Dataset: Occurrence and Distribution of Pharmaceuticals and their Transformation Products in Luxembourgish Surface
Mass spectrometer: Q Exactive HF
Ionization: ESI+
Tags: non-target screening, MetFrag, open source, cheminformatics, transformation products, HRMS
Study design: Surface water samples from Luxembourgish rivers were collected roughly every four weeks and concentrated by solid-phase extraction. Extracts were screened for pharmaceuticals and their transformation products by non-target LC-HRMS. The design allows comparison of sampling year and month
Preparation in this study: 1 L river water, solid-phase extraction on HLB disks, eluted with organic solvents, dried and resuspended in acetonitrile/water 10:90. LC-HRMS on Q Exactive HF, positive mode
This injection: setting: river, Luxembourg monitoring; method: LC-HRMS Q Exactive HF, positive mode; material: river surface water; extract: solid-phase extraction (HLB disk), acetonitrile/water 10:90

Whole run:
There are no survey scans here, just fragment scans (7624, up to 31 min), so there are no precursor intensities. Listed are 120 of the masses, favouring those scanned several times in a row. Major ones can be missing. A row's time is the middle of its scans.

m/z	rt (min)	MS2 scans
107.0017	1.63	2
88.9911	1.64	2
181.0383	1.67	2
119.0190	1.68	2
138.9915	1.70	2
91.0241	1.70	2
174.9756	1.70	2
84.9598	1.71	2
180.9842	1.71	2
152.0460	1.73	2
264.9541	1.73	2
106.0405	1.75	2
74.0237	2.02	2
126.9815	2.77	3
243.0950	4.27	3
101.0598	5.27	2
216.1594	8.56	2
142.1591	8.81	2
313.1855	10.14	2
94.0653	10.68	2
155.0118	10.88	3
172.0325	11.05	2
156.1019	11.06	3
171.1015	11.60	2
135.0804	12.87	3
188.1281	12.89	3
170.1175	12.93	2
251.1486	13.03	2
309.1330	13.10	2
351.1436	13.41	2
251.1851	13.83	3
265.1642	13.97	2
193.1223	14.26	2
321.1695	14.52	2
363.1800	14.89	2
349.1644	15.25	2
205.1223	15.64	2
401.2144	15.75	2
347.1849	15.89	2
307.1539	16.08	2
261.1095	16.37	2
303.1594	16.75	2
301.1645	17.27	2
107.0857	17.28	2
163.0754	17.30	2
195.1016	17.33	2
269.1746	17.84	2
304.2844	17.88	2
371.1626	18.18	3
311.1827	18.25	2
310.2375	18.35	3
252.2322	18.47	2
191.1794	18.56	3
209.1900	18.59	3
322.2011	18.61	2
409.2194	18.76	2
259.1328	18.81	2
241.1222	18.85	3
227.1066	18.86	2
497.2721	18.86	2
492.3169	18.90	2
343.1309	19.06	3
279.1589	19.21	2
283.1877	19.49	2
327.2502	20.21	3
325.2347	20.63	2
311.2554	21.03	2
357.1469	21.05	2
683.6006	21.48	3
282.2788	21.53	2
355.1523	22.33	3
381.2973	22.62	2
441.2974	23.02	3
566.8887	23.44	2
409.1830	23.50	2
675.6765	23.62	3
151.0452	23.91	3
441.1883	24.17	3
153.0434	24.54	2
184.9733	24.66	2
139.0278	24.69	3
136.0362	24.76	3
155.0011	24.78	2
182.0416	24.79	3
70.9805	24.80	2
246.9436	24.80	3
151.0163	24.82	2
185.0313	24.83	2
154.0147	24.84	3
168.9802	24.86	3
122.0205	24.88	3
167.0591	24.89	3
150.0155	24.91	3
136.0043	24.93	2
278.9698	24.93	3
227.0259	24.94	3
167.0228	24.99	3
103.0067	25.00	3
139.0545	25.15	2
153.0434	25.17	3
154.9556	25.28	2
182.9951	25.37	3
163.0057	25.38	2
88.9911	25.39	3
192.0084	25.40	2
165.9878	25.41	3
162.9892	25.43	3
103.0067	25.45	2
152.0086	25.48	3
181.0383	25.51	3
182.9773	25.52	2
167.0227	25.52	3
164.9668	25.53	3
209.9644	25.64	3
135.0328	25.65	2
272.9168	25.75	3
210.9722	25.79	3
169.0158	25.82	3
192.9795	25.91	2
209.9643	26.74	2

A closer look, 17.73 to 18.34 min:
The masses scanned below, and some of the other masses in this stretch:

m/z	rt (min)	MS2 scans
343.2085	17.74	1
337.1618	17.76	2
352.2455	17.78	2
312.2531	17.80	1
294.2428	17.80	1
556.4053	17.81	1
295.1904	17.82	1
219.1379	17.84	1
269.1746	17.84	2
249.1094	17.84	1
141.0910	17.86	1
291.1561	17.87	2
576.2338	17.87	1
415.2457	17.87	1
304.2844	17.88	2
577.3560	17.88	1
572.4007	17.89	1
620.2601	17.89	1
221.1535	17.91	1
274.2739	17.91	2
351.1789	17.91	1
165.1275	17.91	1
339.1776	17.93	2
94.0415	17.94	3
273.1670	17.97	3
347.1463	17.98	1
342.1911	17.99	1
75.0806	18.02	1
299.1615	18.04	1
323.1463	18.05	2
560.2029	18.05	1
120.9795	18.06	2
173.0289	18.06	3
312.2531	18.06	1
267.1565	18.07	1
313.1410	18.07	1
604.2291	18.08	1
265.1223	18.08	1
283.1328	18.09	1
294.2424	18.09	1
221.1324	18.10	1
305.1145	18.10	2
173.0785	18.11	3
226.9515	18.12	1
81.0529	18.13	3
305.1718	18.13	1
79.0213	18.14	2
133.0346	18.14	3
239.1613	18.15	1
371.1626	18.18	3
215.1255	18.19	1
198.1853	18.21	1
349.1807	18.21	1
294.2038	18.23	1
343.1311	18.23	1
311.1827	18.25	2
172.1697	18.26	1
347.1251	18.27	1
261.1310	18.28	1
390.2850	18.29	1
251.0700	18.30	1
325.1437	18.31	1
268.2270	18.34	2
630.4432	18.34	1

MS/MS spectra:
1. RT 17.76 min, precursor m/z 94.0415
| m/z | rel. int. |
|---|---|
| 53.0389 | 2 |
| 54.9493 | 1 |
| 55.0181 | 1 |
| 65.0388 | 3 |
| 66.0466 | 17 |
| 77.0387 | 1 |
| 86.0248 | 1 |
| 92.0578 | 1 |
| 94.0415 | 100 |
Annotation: Losses from the precursor: CO to 66.0466. Small ions: 65.0388 C5H5+, 53.0389 C4H5+.

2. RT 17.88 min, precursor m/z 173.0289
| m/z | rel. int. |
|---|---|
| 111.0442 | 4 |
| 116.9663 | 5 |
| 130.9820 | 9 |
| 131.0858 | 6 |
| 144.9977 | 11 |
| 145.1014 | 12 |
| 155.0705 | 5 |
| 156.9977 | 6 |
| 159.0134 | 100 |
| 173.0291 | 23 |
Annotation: Losses from the precursor: C2H4 to 144.9977.

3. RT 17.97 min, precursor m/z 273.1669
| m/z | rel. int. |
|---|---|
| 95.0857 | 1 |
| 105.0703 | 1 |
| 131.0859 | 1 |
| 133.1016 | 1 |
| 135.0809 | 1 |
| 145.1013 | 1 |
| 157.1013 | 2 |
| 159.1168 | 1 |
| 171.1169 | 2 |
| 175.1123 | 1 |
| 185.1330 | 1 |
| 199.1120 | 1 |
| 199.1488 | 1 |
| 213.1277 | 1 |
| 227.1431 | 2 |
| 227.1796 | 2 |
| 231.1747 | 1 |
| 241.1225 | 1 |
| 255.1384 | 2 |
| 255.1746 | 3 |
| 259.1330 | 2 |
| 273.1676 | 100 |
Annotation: Small ions: 171.1169 C13H15+, 159.1168 C12H15+, 157.1013 C12H13+, 145.1013 C11H13+, 133.1016 C10H13+, 131.0859 C10H11+, 105.0703 C8H9+, 95.0857 C7H11+.

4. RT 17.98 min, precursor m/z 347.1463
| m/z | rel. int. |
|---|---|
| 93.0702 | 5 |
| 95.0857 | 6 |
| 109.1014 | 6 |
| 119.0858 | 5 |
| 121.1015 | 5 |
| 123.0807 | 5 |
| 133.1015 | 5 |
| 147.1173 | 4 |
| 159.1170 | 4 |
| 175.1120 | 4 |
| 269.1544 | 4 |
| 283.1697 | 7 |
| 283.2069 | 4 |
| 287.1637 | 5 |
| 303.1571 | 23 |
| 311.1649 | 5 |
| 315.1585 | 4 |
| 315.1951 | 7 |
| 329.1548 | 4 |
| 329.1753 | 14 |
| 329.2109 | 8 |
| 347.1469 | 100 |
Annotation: Best ion formula, uncertain: C17H24NaO6+. Confidence 0.85.
Peak assignments: 93.0702: C7H9+ | 95.0857: C7H11+ | 109.1014: C8H13+ | 119.0858: C9H11+ | 121.1015: C9H13+ | 123.0807: C8H11O+ | 133.1015: C10H13+ | 147.1173: C11H15+ | 159.1170: C12H15+ | 175.1120: C12H15O+ | 303.1571: C16H24NaO4+ | 347.1469: C17H24NaO6+ precursor

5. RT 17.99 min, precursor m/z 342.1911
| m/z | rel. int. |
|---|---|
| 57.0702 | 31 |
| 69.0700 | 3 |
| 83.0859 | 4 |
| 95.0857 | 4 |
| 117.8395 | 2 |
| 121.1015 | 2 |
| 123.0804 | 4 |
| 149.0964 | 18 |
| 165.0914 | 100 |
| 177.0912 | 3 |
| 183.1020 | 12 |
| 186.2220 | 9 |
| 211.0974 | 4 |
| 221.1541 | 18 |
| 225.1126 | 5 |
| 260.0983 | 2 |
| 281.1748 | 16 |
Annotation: Ion C17H28NO6+, likely [M+NH4]+ of C17H24O6; structure open. Confidence 0.86.
Peak assignments: 57.0702: C4H9+ | 83.0859: C6H11+ | 123.0804: C8H11O+ | 149.0964: C10H13O+ | 165.0914: C10H13O2+ | 183.1020: C10H15O3+ | 211.0974: C11H15O4+ | 221.1541: C14H21O2+ | 225.1126: C12H17O4+ | 281.1748: C16H25O4+

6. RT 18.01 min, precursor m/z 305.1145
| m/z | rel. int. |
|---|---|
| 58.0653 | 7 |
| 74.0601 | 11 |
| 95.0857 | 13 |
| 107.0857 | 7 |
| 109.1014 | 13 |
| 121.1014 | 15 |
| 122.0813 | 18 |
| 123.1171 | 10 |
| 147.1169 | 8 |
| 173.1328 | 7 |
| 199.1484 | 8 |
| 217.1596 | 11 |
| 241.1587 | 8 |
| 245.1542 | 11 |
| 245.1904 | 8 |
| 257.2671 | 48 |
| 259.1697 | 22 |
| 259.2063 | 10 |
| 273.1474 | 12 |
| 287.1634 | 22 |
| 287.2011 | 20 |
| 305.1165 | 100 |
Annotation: Best ion formula, uncertain: C18H18NaO3+. Another ion of the same compound would help confirm this.

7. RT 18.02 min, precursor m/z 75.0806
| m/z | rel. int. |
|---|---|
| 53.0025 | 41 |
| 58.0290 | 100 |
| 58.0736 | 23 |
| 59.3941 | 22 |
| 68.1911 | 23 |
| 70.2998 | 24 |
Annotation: Ion C4H11O+, likely [M+H]+ of C4H10O; structure open.

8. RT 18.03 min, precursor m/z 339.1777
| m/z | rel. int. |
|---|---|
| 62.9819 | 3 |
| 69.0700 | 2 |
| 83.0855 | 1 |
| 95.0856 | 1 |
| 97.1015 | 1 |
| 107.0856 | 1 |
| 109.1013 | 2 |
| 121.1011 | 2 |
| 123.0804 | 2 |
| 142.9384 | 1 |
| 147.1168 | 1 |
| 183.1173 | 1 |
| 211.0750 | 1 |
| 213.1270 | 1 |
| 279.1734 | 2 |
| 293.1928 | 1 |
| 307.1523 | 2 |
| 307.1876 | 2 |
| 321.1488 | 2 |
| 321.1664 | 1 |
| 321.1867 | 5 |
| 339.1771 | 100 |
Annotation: Best ion formula, uncertain: C16H28NaO6+. Confidence 0.58.
Peak assignments: 69.0700: C5H9+ | 83.0855: C6H11+ | 95.0856: C7H11+ | 97.1015: C7H13+ | 107.0856: C8H11+ | 109.1013: C8H13+ | 121.1011: C9H13+ | 123.0804: C8H11O+ | 147.1168: C11H15+ | 183.1173: C14H15+ | 213.1270: C15H17O+ | 307.1523: C15H24NaO5+ | 339.1771: C16H28NaO6+ precursor

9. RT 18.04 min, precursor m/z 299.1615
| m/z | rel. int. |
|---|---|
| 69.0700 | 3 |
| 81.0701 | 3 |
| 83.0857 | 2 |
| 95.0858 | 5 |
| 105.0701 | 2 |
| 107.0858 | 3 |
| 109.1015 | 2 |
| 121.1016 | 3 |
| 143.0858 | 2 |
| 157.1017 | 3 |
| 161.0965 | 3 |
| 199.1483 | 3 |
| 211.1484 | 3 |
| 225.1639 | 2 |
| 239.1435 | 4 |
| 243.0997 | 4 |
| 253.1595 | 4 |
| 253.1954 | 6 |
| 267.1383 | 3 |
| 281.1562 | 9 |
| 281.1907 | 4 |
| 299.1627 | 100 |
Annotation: Best ion formula, uncertain: C12H28O6P+. The call may need more than this one scan.

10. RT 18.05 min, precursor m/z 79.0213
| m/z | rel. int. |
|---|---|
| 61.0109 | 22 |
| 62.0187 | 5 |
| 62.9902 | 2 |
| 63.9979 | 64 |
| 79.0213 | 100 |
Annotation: [M+H]+ of C2H6OS: Dimethyl sulfoxide, C[S+](C)[O-]. Confidence 0.90.
Chance of each structure for C2H6OS [M+H]+: 90% Dimethyl sulfoxide, C[S+](C)[O-] | 10% something else
Peak assignments: 61.0109: C2H5S+ | 79.0213: C2H7OS+ precursor

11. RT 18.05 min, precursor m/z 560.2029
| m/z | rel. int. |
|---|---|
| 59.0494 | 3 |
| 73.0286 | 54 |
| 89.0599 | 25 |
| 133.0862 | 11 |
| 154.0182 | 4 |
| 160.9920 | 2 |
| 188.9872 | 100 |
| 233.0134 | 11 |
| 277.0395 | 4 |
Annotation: Small ions: 133.0862 C6H13O3+, 89.0599 C4H9O2+, 73.0286 C3H5O2+. Possible markers: 89.0599 (polyethylene glycol unit). Formula candidates: C21H40NO12P2+, score 0.29.

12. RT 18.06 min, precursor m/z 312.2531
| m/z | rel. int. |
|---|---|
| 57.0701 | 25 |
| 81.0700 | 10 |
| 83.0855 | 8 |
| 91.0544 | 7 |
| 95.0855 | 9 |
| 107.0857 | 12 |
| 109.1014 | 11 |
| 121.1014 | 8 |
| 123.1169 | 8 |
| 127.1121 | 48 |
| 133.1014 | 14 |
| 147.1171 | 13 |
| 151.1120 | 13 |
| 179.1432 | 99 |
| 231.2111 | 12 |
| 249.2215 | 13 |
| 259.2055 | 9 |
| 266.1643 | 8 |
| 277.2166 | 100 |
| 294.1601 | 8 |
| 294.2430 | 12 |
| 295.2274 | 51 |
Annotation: The ion is C18H34NO3+. Confidence 1.00.
Peak assignments: 57.0701: C4H9+ | 81.0700: C6H9+ | 83.0855: C6H11+ | 91.0544: C7H7+ | 95.0855: C7H11+ | 107.0857: C8H11+ | 109.1014: C8H13+ | 121.1014: C9H13+ | 123.1169: C9H15+ | 127.1121: C8H15O+ | 133.1014: C10H13+ | 147.1171: C11H15+ | 151.1120: C10H15O+ | 179.1432: C12H19O+ | 231.2111: C17H27+ | 249.2215: C17H29O+ | 259.2055: C18H27O+ | 277.2166: C18H29O2+ | 294.2430: C18H32NO2+ | 295.2274: C18H31O3+

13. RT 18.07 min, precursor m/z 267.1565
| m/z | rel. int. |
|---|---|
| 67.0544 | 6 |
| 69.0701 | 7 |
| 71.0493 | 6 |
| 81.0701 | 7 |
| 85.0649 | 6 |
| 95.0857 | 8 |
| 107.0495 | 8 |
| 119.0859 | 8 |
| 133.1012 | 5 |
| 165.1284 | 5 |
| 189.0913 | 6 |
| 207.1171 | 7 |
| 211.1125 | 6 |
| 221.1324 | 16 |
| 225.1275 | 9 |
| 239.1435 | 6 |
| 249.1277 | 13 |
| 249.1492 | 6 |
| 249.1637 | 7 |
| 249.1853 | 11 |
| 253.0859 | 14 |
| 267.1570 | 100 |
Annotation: Best ion formula, uncertain: C13H24NaO4+. The call may need more than this one scan.

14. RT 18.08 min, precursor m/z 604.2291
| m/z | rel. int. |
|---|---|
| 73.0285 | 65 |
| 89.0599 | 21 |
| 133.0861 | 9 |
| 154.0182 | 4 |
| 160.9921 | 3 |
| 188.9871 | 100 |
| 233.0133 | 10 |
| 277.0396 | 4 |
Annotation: Small ions: 133.0861 C6H13O3+, 89.0599 C4H9O2+, 73.0285 C3H5O2+. Possible markers: 89.0599 (polyethylene glycol unit). Formula candidates: C25H44KNO11P+, score 0.47.

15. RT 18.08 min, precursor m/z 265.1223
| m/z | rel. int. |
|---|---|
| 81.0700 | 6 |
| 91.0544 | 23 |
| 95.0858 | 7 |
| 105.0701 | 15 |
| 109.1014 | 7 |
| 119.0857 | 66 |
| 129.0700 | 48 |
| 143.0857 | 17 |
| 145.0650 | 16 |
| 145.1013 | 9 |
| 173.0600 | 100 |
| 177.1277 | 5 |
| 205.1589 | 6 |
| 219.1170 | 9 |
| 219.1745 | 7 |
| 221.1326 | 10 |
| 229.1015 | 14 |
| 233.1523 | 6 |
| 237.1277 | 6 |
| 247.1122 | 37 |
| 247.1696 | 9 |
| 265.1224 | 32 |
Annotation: The ion is C18H17O2+. Confidence 1.00.
Peak assignments: 81.0700: C6H9+ | 91.0544: C7H7+ | 95.0858: C7H11+ | 105.0701: C8H9+ | 119.0857: C9H11+ | 129.0700: C10H9+ | 143.0857: C11H11+ | 145.0650: C10H9O+ | 145.1013: C11H13+ | 173.0600: C11H9O2+ | 219.1170: C17H15+ | 221.1326: C17H17+ | 229.1015: C18H13+ | 237.1277: C17H17O+ | 247.1122: C18H15O+ | 265.1224: C18H17O2+ precursor

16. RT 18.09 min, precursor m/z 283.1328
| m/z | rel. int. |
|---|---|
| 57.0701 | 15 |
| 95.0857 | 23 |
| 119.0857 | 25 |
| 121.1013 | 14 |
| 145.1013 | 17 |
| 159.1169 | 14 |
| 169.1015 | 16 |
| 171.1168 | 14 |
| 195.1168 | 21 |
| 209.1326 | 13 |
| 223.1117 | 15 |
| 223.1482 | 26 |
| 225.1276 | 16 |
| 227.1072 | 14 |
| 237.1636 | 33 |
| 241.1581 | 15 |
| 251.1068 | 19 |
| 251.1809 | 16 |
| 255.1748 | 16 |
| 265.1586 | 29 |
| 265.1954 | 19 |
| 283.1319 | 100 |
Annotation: Best ion formula, uncertain: C18H19O3+. Confidence 0.60.
Peak assignments: 57.0701: C4H9+ | 95.0857: C7H11+ | 119.0857: C9H11+ | 121.1013: C9H13+ | 145.1013: C11H13+ | 159.1169: C12H15+ | 169.1015: C13H13+ | 171.1168: C13H15+ | 195.1168: C15H15+ | 209.1326: C16H17+ | 223.1117: C16H15O+ | 225.1276: C16H17O+ | 227.1072: C15H15O2+ | 251.1068: C17H15O2+ | 283.1319: C18H19O3+ precursor

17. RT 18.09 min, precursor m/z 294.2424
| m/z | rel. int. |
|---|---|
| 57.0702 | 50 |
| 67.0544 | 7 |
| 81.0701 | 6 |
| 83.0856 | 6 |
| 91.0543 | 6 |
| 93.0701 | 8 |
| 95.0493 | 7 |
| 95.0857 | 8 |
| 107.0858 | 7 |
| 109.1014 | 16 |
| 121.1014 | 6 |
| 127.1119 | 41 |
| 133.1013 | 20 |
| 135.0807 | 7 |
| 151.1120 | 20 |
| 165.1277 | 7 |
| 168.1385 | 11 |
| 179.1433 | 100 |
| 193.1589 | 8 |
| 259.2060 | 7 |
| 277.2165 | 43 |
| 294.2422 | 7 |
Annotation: The ion is C18H32NO2+. Confidence 1.00.
Peak assignments: 57.0702: C4H9+ | 67.0544: C5H7+ | 81.0701: C6H9+ | 83.0856: C6H11+ | 91.0543: C7H7+ | 93.0701: C7H9+ | 95.0493: C6H7O+ | 95.0857: C7H11+ | 107.0858: C8H11+ | 109.1014: C8H13+ | 121.1014: C9H13+ | 127.1119: C8H15O+ | 133.1013: C10H13+ | 135.0807: C9H11O+ | 151.1120: C10H15O+ | 165.1277: C11H17O+ | 168.1385: C10H18NO+ | 179.1433: C12H19O+ | 193.1589: C13H21O+ | 259.2060: C18H27O+ | 277.2165: C18H29O2+ | 294.2422: C18H32NO2+ precursor

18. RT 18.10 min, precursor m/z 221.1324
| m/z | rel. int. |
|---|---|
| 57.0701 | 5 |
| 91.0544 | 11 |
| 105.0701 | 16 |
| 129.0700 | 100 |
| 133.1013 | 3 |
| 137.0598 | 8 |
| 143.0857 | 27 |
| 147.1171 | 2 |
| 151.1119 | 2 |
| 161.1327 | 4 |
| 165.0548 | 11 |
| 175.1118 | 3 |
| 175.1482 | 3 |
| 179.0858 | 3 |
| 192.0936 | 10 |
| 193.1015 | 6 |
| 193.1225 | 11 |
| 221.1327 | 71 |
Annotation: The ion is C17H17+. Confidence 0.95.
Peak assignments: 57.0701: C4H9+ | 91.0544: C7H7+ | 105.0701: C8H9+ | 129.0700: C10H9+ | 143.0857: C11H11+ | 193.1015: C15H13+ | 221.1327: C17H17+ precursor

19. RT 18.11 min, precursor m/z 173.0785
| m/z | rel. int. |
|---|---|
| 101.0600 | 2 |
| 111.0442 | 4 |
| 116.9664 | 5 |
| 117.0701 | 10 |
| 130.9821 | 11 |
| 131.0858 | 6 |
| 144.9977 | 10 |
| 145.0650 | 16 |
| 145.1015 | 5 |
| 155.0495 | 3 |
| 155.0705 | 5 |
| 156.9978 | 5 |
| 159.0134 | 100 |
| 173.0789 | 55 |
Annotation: Best ion formula, uncertain: C6H14NaO4+. Another ion of the same compound would help confirm this. Much of the strong signal is not assigned to this ion.

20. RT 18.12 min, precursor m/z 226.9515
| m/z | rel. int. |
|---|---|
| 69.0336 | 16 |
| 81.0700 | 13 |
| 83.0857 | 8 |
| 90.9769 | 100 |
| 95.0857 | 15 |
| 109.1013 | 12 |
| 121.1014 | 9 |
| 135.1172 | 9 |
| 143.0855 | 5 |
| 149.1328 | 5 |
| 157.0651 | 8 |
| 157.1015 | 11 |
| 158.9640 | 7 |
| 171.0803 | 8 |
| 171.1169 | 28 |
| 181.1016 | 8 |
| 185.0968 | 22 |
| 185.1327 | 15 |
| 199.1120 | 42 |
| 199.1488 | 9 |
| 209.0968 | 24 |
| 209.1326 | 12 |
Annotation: Likely salt cluster ion. Confidence 0.97.

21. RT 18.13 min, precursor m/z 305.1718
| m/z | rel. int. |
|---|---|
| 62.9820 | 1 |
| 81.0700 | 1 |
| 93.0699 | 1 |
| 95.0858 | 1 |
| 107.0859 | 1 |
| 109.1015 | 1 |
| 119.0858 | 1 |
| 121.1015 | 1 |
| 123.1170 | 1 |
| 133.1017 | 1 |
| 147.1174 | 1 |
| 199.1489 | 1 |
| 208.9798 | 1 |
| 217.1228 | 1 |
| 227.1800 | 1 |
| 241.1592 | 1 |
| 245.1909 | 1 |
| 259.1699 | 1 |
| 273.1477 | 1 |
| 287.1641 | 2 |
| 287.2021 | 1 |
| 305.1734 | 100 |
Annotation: Best ion formula, uncertain: C16H26NaO4+. Another ion of the same compound would help confirm this. Confidence 0.83.
Peak assignments: 81.0700: C6H9+ | 93.0699: C7H9+ | 95.0858: C7H11+ | 107.0859: C8H11+ | 109.1015: C8H13+ | 119.0858: C9H11+ | 121.1015: C9H13+ | 123.1170: C9H15+ | 133.1017: C10H13+ | 147.1174: C11H15+ | 199.1489: C15H19+ | 217.1228: C14H17O2+ | 305.1734: C16H26NaO4+ precursor

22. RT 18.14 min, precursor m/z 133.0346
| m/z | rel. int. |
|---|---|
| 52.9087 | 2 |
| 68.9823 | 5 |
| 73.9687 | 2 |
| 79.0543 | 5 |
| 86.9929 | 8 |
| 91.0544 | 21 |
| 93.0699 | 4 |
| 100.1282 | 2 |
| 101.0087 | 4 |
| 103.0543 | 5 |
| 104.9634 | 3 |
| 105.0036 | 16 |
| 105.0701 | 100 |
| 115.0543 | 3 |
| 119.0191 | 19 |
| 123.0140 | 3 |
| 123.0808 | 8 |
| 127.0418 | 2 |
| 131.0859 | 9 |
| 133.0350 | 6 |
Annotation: Reads as magnesium adduct ion (MgC3H9O4+). A better scan would help confirm this. Confidence 0.81.

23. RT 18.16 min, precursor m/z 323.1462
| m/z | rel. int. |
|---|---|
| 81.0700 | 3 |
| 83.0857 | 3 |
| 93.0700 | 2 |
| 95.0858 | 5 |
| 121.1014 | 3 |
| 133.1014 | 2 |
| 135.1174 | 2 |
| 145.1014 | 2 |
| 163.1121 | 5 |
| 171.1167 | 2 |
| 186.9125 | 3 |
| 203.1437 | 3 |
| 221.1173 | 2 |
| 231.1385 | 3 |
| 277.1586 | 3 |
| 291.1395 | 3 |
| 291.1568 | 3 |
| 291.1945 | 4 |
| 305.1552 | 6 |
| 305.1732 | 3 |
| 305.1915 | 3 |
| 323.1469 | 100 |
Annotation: Ion C15H24NaO6+, likely [M+Na]+ of C15H24O6; structure open. A better scan would help confirm this. Confidence 0.73.
Peak assignments: 81.0700: C6H9+ | 83.0857: C6H11+ | 93.0700: C7H9+ | 95.0858: C7H11+ | 121.1014: C9H13+ | 133.1014: C10H13+ | 135.1174: C10H15+ | 145.1014: C11H13+ | 163.1121: C11H15O+ | 171.1167: C13H15+ | 203.1437: C14H19O+ | 221.1173: C13H17O3+ | 231.1385: C15H19O2+ | 323.1469: C15H24NaO6+ precursor

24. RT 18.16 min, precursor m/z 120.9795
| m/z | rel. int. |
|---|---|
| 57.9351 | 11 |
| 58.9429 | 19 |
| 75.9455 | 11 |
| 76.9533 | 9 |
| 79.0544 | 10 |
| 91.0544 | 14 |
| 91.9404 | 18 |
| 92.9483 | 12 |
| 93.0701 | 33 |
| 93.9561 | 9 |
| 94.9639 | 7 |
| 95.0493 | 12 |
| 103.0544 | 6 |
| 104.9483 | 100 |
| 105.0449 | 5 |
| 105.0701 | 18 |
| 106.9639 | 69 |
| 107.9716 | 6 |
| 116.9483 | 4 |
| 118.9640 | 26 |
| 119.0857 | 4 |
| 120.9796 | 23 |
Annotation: Likely inorganic or metal-containing ion. Confidence 0.80.

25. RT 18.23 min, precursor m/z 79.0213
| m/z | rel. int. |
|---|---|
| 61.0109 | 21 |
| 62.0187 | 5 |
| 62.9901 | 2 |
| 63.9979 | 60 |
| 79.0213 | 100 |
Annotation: [M+H]+ of C2H6OS: Dimethyl sulfoxide, C[S+](C)[O-]. Confidence 0.90.
Chance of each structure for C2H6OS [M+H]+: 90% Dimethyl sulfoxide, C[S+](C)[O-] | 10% something else
Peak assignments: 61.0109: C2H5S+ | 79.0213: C2H7OS+ precursor

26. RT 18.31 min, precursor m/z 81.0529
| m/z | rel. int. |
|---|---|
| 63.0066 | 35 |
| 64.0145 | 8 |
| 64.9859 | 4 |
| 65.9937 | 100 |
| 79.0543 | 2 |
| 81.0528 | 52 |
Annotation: Best ion formula, uncertain: C5H6N+. What was isolated is the M+1 isotope of that ion.

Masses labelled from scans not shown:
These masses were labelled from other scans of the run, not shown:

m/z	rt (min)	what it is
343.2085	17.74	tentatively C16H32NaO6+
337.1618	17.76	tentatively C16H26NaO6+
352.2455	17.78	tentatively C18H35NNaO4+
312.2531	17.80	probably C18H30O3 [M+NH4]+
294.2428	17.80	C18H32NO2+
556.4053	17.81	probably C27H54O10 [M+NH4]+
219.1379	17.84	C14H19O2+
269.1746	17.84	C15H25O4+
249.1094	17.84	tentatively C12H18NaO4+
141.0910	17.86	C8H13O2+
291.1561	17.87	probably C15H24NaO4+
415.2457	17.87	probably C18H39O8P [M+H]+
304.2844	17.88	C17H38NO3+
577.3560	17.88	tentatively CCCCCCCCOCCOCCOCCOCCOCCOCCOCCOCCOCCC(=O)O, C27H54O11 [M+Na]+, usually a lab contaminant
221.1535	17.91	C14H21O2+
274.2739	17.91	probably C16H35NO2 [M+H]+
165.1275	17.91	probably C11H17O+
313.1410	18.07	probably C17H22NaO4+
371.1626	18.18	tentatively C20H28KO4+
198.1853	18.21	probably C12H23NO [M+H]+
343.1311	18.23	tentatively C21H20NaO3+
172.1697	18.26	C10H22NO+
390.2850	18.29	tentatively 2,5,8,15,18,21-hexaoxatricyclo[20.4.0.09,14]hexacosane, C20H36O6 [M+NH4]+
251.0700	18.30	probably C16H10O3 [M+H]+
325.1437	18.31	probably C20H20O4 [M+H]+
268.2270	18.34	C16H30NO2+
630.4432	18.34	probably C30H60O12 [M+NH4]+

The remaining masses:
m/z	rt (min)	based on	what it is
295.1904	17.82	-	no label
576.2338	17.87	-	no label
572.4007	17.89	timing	probably [M+NH4]+ of the molecule that gives 577.3560 (tentatively CCCCCCCCOCCOCCOCCOCCOCCOCCOCCOCCOCCC(=O)O), usually a lab contaminant
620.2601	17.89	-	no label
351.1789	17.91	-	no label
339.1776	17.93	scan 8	tentatively C16H28NaO6+
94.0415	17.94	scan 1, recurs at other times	no label (perhaps background, or a peak's tail)
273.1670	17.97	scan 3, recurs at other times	no label (perhaps background, or a peak's tail)
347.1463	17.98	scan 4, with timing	probably [M+Na]+ of the molecule that gives 342.1911 (C17H24O6)
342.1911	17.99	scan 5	probably C17H24O6 [M+NH4]+
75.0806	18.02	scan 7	probably C4H10O [M+H]+
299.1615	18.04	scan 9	tentatively C12H28O6P+
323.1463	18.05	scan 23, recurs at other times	probably C15H24O6 [M+Na]+ (perhaps background, or a peak's tail)
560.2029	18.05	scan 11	no label
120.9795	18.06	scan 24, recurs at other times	probably an inorganic or metal-containing ion (perhaps background, or a peak's tail)
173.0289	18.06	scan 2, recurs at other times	no label (perhaps background, or a peak's tail)
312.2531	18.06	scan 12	C18H34NO3+
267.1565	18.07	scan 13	tentatively C13H24NaO4+
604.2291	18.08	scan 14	no label
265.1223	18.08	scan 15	C18H17O2+
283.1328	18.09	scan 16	tentatively C18H19O3+
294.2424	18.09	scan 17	C18H32NO2+
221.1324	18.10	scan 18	C17H17+
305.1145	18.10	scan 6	tentatively C18H18NaO3+
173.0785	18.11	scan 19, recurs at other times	tentatively C6H14NaO4+ (the spectrum may be mixed) (perhaps background, or a peak's tail)
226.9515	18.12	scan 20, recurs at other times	probably a salt cluster ion (perhaps background, or a peak's tail)
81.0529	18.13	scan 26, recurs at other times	perhaps an isotope peak of C5H6N+ (perhaps background, or a peak's tail)
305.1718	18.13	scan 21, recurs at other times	tentatively C16H26NaO4+ (perhaps background, or a peak's tail)
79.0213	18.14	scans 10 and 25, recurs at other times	Dimethyl sulfoxide, C2H6OS [M+H]+, usually a lab contaminant (perhaps background, or a peak's tail)
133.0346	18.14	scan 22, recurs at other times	probably a magnesium adduct ion (perhaps background, or a peak's tail)
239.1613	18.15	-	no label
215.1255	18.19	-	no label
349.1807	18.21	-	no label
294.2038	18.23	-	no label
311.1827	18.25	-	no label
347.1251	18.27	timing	probably [M+Na]+ of the molecule that gives 325.1437 (C20H20O4)
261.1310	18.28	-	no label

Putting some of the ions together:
- At 17.88 min, 2 masses probably come from one molecule, tentatively CCCCCCCCOCCOCCOCCOCCOCCOCCOCCOCCOCCC(=O)O (C27H54O11), usually a lab contaminant: 577.3560 [M+Na]+ and 572.4007 [M+NH4]+.
- At 17.99 min, 2 masses probably come from one molecule, C17H24O6: 342.1911 [M+NH4]+ and 347.1463 [M+Na]+.
- At 18.31 min, 2 masses probably come from one molecule, C20H20O4: 325.1437 [M+H]+ and 347.1251 [M+Na]+.